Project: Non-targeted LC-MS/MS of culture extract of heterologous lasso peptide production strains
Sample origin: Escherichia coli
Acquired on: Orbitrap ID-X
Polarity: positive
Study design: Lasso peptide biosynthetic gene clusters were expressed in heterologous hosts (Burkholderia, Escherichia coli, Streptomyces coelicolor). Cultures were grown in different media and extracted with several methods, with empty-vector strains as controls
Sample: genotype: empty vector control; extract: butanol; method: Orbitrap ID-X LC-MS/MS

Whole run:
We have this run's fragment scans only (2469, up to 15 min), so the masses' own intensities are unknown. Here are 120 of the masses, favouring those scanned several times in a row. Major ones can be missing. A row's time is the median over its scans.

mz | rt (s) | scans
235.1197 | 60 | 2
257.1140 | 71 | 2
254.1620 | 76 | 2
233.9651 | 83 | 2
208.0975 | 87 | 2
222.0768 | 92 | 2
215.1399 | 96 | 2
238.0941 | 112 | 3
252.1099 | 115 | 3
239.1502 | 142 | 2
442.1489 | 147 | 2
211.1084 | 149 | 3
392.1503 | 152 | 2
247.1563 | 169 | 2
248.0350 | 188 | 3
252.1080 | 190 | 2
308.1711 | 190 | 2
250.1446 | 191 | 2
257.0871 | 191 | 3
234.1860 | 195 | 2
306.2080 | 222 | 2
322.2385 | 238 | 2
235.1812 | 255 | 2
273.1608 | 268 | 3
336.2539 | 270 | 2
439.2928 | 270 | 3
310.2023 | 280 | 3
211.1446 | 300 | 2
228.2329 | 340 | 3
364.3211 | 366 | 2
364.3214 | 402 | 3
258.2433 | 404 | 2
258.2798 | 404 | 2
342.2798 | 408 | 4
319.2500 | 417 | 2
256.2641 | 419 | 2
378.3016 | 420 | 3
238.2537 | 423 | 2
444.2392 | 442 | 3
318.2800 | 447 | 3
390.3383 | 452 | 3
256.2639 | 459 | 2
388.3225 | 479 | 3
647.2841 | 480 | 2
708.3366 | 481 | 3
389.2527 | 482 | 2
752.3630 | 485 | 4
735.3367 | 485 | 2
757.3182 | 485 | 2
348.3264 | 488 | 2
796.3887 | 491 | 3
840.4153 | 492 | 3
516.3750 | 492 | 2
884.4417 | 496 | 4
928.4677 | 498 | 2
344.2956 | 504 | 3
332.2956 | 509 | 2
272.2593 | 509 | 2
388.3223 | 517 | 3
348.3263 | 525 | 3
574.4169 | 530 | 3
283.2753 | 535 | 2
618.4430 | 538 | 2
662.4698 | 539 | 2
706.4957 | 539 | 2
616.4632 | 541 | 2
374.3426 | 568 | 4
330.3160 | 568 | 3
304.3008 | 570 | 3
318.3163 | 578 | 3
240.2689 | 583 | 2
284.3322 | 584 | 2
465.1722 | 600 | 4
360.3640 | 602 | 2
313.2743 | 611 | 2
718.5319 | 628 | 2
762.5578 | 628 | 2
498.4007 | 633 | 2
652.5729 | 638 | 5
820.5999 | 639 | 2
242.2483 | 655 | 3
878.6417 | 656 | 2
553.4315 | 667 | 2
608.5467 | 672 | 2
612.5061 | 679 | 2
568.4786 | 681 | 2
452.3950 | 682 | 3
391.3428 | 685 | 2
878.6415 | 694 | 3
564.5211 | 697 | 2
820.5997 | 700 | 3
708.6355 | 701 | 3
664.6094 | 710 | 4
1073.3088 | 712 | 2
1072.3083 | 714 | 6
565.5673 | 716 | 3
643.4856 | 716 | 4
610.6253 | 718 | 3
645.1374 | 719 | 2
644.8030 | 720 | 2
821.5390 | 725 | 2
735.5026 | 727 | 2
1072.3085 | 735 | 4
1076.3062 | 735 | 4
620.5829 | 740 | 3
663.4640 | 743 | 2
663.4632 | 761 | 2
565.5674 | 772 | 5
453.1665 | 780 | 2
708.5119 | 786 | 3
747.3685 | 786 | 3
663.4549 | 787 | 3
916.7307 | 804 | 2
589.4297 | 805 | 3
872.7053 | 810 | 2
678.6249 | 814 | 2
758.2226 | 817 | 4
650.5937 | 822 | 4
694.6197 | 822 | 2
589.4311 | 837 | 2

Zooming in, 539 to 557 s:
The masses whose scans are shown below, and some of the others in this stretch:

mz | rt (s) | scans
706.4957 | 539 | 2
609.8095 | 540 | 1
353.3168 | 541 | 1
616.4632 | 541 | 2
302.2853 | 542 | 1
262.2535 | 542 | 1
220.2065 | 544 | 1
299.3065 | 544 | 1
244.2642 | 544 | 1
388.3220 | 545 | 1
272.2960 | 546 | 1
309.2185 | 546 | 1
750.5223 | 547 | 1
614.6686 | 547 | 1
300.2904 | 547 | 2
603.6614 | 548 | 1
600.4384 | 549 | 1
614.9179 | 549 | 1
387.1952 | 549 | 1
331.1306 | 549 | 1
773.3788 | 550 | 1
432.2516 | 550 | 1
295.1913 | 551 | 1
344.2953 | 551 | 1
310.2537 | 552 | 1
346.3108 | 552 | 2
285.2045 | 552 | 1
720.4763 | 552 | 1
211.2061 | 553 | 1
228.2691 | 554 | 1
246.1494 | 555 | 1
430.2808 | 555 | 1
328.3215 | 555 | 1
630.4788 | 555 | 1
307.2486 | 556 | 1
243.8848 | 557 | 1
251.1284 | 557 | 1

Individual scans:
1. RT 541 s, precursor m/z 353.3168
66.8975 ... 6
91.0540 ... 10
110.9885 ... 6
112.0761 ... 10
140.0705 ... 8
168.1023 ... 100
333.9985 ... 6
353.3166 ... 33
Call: Ion formula C21H41N2O2+; adduct and structure open.
Peak assignments: 91.0540: C7H7+; 112.0761: C6H10NO+; 140.0705: C7H10NO2+; 168.1023: C9H14NO2+; 353.3166: precursor

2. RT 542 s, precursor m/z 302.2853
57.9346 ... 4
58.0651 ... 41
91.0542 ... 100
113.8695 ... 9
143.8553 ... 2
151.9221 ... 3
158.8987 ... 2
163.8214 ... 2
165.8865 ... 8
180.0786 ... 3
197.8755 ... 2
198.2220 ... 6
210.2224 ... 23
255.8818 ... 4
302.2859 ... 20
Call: Likely formula C21H36N ([M]+, ion C21H36N+).
Structure candidates for C21H36N [M]+, most likely first: C=CCCCCCCCCCC[N+](C)(C)Cc1ccccc1 (in silico) (0.23); not listed (0.77)
Peak assignments: 58.0651: C3H8N+; 91.0542: C7H7+; 198.2220: C13H28N+; 210.2224: C14H28N+; 302.2859: precursor

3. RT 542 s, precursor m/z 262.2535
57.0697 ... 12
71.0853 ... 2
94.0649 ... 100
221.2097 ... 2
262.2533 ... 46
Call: Likely formula C18H31N ([M+H]+, ion C18H32N+).
Structure candidates, most likely first: N-dodecylaniline, CCCCCCCCCCCCNc1ccccc1 as [M+H]+ (0.28); 1-dodecyl-4-methylpyridin-1-ium, CCCCCCCCCCCC[n+]1ccc(C)cc1 as [M]+ (0.09); 1-dodecyl-2-methylpyridin-1-ium, CCCCCCCCCCCC[n+]1ccccc1C as [M]+ (0.07); not listed (0.56)
Peak assignments: 57.0697: C4H9+; 94.0649: C6H8N+; 262.2533: precursor

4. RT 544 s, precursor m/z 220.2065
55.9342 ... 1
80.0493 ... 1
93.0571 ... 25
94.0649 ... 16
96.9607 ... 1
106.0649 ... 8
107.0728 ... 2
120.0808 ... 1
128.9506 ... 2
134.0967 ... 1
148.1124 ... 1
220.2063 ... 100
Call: Ion formula C15H26N+; adduct and structure open.
Peak assignments: 80.0493: C5H6N+; 93.0571: C6H7N+•; 94.0649: C6H8N+; 106.0649: C7H8N+; 220.2063: precursor

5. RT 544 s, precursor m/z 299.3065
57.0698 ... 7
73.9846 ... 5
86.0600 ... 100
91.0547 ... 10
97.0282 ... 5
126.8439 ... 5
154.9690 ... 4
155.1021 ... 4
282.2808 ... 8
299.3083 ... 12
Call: Ion formula C18H39N2O+; adduct and structure open.
Structure candidates for C18H38N2O [M+H]+, most likely first: N-dodecyl-4-(ethylamino)butanamide, CCCCCCCCCCCCNC(=O)CCCNCC (0.11); not listed (0.89)
Peak assignments: 57.0698: C4H9+; 86.0600: C4H8NO+; 91.0547: C7H7+; 299.3083: precursor

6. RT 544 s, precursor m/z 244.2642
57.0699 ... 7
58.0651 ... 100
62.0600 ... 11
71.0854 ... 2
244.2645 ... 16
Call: Likely formula C15H33NO ([M+H]+, ion C15H34NO+).
Peak assignments: 57.0699: C4H9+; 58.0651: C3H8N+; 62.0600: C2H8NO+; 244.2645: precursor

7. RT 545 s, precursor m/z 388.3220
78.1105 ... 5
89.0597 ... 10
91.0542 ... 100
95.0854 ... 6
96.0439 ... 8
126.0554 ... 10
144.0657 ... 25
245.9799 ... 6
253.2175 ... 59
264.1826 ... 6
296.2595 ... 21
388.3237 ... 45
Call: Likely formula C25H42NO2 ([M]+, ion C25H42NO2+).
Peak assignments: 91.0542: C7H7+; 95.0854: C7H11+; 96.0439: C5H6NO+; 126.0554: C6H8NO2+; 388.3237: precursor

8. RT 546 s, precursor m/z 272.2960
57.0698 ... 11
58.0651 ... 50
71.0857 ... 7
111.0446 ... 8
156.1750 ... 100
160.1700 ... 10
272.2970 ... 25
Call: Ion formula C17H38NO+; adduct and structure open.
Peak assignments: 57.0698: C4H9+; 58.0651: C3H8N+; 71.0857: C5H11+; 156.1750: C10H22N+; 160.1700: C9H22NO+; 272.2970: precursor

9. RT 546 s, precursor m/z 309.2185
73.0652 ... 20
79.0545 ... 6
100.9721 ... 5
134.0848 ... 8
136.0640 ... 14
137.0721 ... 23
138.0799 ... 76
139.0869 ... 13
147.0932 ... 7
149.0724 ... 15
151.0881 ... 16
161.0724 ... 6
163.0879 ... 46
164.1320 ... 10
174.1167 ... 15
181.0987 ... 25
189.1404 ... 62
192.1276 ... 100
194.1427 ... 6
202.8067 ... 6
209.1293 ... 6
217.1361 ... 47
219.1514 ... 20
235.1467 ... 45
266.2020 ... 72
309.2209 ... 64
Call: Small ions: 139.0869 C7H11N2O+, 79.0545 C6H7+, 73.0652 C4H9O+.

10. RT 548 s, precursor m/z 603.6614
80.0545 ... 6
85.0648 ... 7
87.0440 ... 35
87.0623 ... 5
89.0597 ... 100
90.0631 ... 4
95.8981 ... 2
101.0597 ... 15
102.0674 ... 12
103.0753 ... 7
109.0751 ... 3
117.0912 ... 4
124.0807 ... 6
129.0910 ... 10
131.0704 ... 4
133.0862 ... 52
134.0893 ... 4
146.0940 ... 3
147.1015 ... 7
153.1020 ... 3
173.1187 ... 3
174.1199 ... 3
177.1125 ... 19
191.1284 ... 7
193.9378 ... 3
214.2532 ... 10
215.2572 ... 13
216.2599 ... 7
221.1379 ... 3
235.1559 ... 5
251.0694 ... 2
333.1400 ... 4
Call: Small ions: 147.1015 C7H15O3+, 133.0862 C6H13O3+, 129.0910 C7H13O2+, 103.0753 C5H11O2+, 101.0597 C5H9O2+, 89.0597 C4H9O2+, 87.0440 C4H7O2+, 85.0648 C5H9O+. Possible markers: 133.0862 (polyethylene glycol unit), 89.0597 (polyethylene glycol unit).

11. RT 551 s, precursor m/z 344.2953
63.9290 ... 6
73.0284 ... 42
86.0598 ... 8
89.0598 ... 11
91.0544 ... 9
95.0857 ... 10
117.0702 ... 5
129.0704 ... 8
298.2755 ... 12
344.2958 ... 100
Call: Small ions: 129.0704 C10H9+, 117.0702 C9H9+, 95.0857 C7H11+, 91.0544 C7H7+, 89.0598 C4H9O2+, 86.0598 C4H8NO+, 73.0284 C3H5O2+. Possible markers: 91.0544 (benzyl or tropylium), 89.0598 (polyethylene glycol unit).

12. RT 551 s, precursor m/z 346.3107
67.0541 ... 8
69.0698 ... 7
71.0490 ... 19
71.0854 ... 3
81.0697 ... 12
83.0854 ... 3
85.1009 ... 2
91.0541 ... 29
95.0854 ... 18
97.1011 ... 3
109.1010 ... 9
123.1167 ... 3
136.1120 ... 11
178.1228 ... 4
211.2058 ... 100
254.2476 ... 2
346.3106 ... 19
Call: Likely formula C23H40NO ([M]+, ion C23H40NO+). Likely class: Benzene and substituted derivatives.
Structure candidates for C23H40NO [M]+, most likely first: CCCCCCCCCCC(=O)CCC[N+](C)(C)Cc1ccccc1 (in silico) (0.17); not listed (0.83)
Peak assignments: 67.0541: C5H7+; 69.0698: C5H9+; 71.0490: C4H7O+; 81.0697: C6H9+; 91.0541: C7H7+; 95.0854: C7H11+; 109.1010: C8H13+; 136.1120: C9H14N+; 211.2058: C14H27O+; 346.3106: precursor

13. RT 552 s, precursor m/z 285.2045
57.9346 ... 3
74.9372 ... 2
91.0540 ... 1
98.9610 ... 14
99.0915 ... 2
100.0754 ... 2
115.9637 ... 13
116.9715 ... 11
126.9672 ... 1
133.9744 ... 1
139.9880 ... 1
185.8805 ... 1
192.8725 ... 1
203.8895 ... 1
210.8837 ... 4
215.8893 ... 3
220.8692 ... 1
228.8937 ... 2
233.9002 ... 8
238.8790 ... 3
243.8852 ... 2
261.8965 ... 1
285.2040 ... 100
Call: Small ions: 99.0915 C5H11N2+.

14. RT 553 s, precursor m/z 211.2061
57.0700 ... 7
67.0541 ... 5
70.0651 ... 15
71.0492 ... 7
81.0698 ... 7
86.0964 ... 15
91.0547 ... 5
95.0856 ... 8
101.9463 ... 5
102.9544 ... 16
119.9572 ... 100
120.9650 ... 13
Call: Small ions: 95.0856 C7H11+, 81.0698 C6H9+, 71.0492 C4H7O+, 67.0541 C5H7+, 57.0700 C4H9+.

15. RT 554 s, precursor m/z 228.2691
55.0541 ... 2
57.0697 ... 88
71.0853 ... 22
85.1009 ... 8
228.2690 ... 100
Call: Ion formula C15H34N+; adduct and structure open.
Peak assignments: 57.0697: C4H9+; 71.0853: C5H11+; 85.1009: C6H13+; 228.2690: precursor

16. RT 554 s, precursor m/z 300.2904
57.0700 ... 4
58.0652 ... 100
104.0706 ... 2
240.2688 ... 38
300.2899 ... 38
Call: Ion formula C18H38NO2+; adduct and structure open.
Structure candidates, most likely first: acetyloxy-dimethyl-tetradecylazanium, CCCCCCCCCCCCCC[N+](C)(C)OC(C)=O as [M]+ (0.05); 2-[dimethyl(tetradecyl)azaniumyl]acetate, CCCCCCCCCCCCCC[N+](C)(C)CC(=O)[O-] as [M+H]+ (0.05); not listed (0.90)
Peak assignments: 58.0652: C3H8N+; 240.2688: C16H34N+; 300.2899: precursor

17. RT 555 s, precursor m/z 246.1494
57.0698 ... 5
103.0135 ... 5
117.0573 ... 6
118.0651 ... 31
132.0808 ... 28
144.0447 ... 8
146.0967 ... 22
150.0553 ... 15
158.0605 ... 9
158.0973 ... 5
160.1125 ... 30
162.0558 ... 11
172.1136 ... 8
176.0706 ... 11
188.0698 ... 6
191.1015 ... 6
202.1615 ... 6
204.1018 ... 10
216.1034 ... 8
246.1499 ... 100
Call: Likely formula C15H19NO2 ([M+H]+, ion C15H20NO2+).
Peak assignments: 57.0698: C4H9+; 117.0573: C8H7N+•; 118.0651: C8H8N+; 132.0808: C9H10N+; 144.0447: C9H6NO+; 146.0967: C10H12N+; 150.0553: C8H8NO2+; 158.0605: C10H8NO+; 158.0973: C11H12N+; 160.1125: C11H14N+; 162.0558: C9H8NO2+; 176.0706: C10H10NO2+; 188.0698: C11H10NO2+; 204.1018: C12H14NO2+; 246.1499: precursor

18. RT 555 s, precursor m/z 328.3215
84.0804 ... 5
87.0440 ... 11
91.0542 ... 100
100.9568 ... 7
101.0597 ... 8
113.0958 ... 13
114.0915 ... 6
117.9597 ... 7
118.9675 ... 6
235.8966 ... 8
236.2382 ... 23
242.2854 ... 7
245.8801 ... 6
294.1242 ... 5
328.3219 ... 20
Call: Ion formula C20H42NO2+; adduct and structure open.
Peak assignments: 84.0804: C5H10N+; 87.0440: C4H7O2+; 91.0542: C7H7+; 101.0597: C5H9O2+; 113.0958: C7H13O+; 114.0915: C6H12NO+; 328.3219: precursor

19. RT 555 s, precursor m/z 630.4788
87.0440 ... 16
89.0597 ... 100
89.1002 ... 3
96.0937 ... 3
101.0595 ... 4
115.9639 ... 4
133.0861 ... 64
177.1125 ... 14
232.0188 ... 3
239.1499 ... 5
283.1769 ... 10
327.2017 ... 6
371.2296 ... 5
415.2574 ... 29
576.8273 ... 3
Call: Likely formula C31H64O11 ([M+NH4]+, ion C31H68NO11+).
Structure candidates for C31H64O11 [M+NH4]+, most likely first: CCCCCCCCCCCOCCOCCOCCOCCOCCOCCOCCOCCOCCOCCO (0.35); CCCCCC(CCCCC)OCCOCCOCCOCCOCCOCCOCCOCCOCCOCCO (0.07); not listed (0.58)
Peak assignments: 87.0440: C4H7O2+; 89.0597: C4H9O2+; 101.0595: C5H9O2+; 133.0861: C6H13O3+; 177.1125: C8H17O4+; 239.1499: C10H23O6+; 283.1769: C15H25NO4+•; 327.2017: C14H31O8+

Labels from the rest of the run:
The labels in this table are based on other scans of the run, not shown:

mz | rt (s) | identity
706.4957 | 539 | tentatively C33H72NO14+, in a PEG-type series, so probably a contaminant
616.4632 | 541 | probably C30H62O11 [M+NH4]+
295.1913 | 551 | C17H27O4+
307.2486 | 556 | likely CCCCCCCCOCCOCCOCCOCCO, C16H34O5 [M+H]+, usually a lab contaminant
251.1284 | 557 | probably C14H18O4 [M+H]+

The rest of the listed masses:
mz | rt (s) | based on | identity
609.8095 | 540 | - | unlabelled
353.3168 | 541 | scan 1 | C21H41N2O2+
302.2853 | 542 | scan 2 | probably C21H36N [M]+
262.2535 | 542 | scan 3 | probably C18H31N [M+H]+
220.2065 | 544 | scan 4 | C15H26N+
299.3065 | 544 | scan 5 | C18H39N2O+
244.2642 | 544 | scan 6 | probably C15H33NO [M+H]+
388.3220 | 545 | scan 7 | probably C25H42NO2 [M]+
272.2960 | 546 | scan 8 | C17H38NO+
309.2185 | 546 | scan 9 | unlabelled
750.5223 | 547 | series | likely an ethoxylated polymer, in a series with steps of C2H4O
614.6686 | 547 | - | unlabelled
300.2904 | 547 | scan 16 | C18H38NO2+
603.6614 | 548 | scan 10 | unlabelled
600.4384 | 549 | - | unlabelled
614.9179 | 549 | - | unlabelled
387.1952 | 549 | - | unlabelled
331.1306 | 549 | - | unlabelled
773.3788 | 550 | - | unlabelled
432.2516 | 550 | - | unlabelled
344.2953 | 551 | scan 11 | unlabelled
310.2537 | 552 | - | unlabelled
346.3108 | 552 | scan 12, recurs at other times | probably C23H40NO [M]+ (perhaps background, or a peak's tail)
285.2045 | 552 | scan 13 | unlabelled
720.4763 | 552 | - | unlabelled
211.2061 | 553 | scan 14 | unlabelled
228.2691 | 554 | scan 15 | C15H34N+
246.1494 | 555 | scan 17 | probably C15H19NO2 [M+H]+
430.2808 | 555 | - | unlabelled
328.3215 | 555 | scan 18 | C20H42NO2+
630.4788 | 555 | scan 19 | probably C31H64O11 [M+NH4]+
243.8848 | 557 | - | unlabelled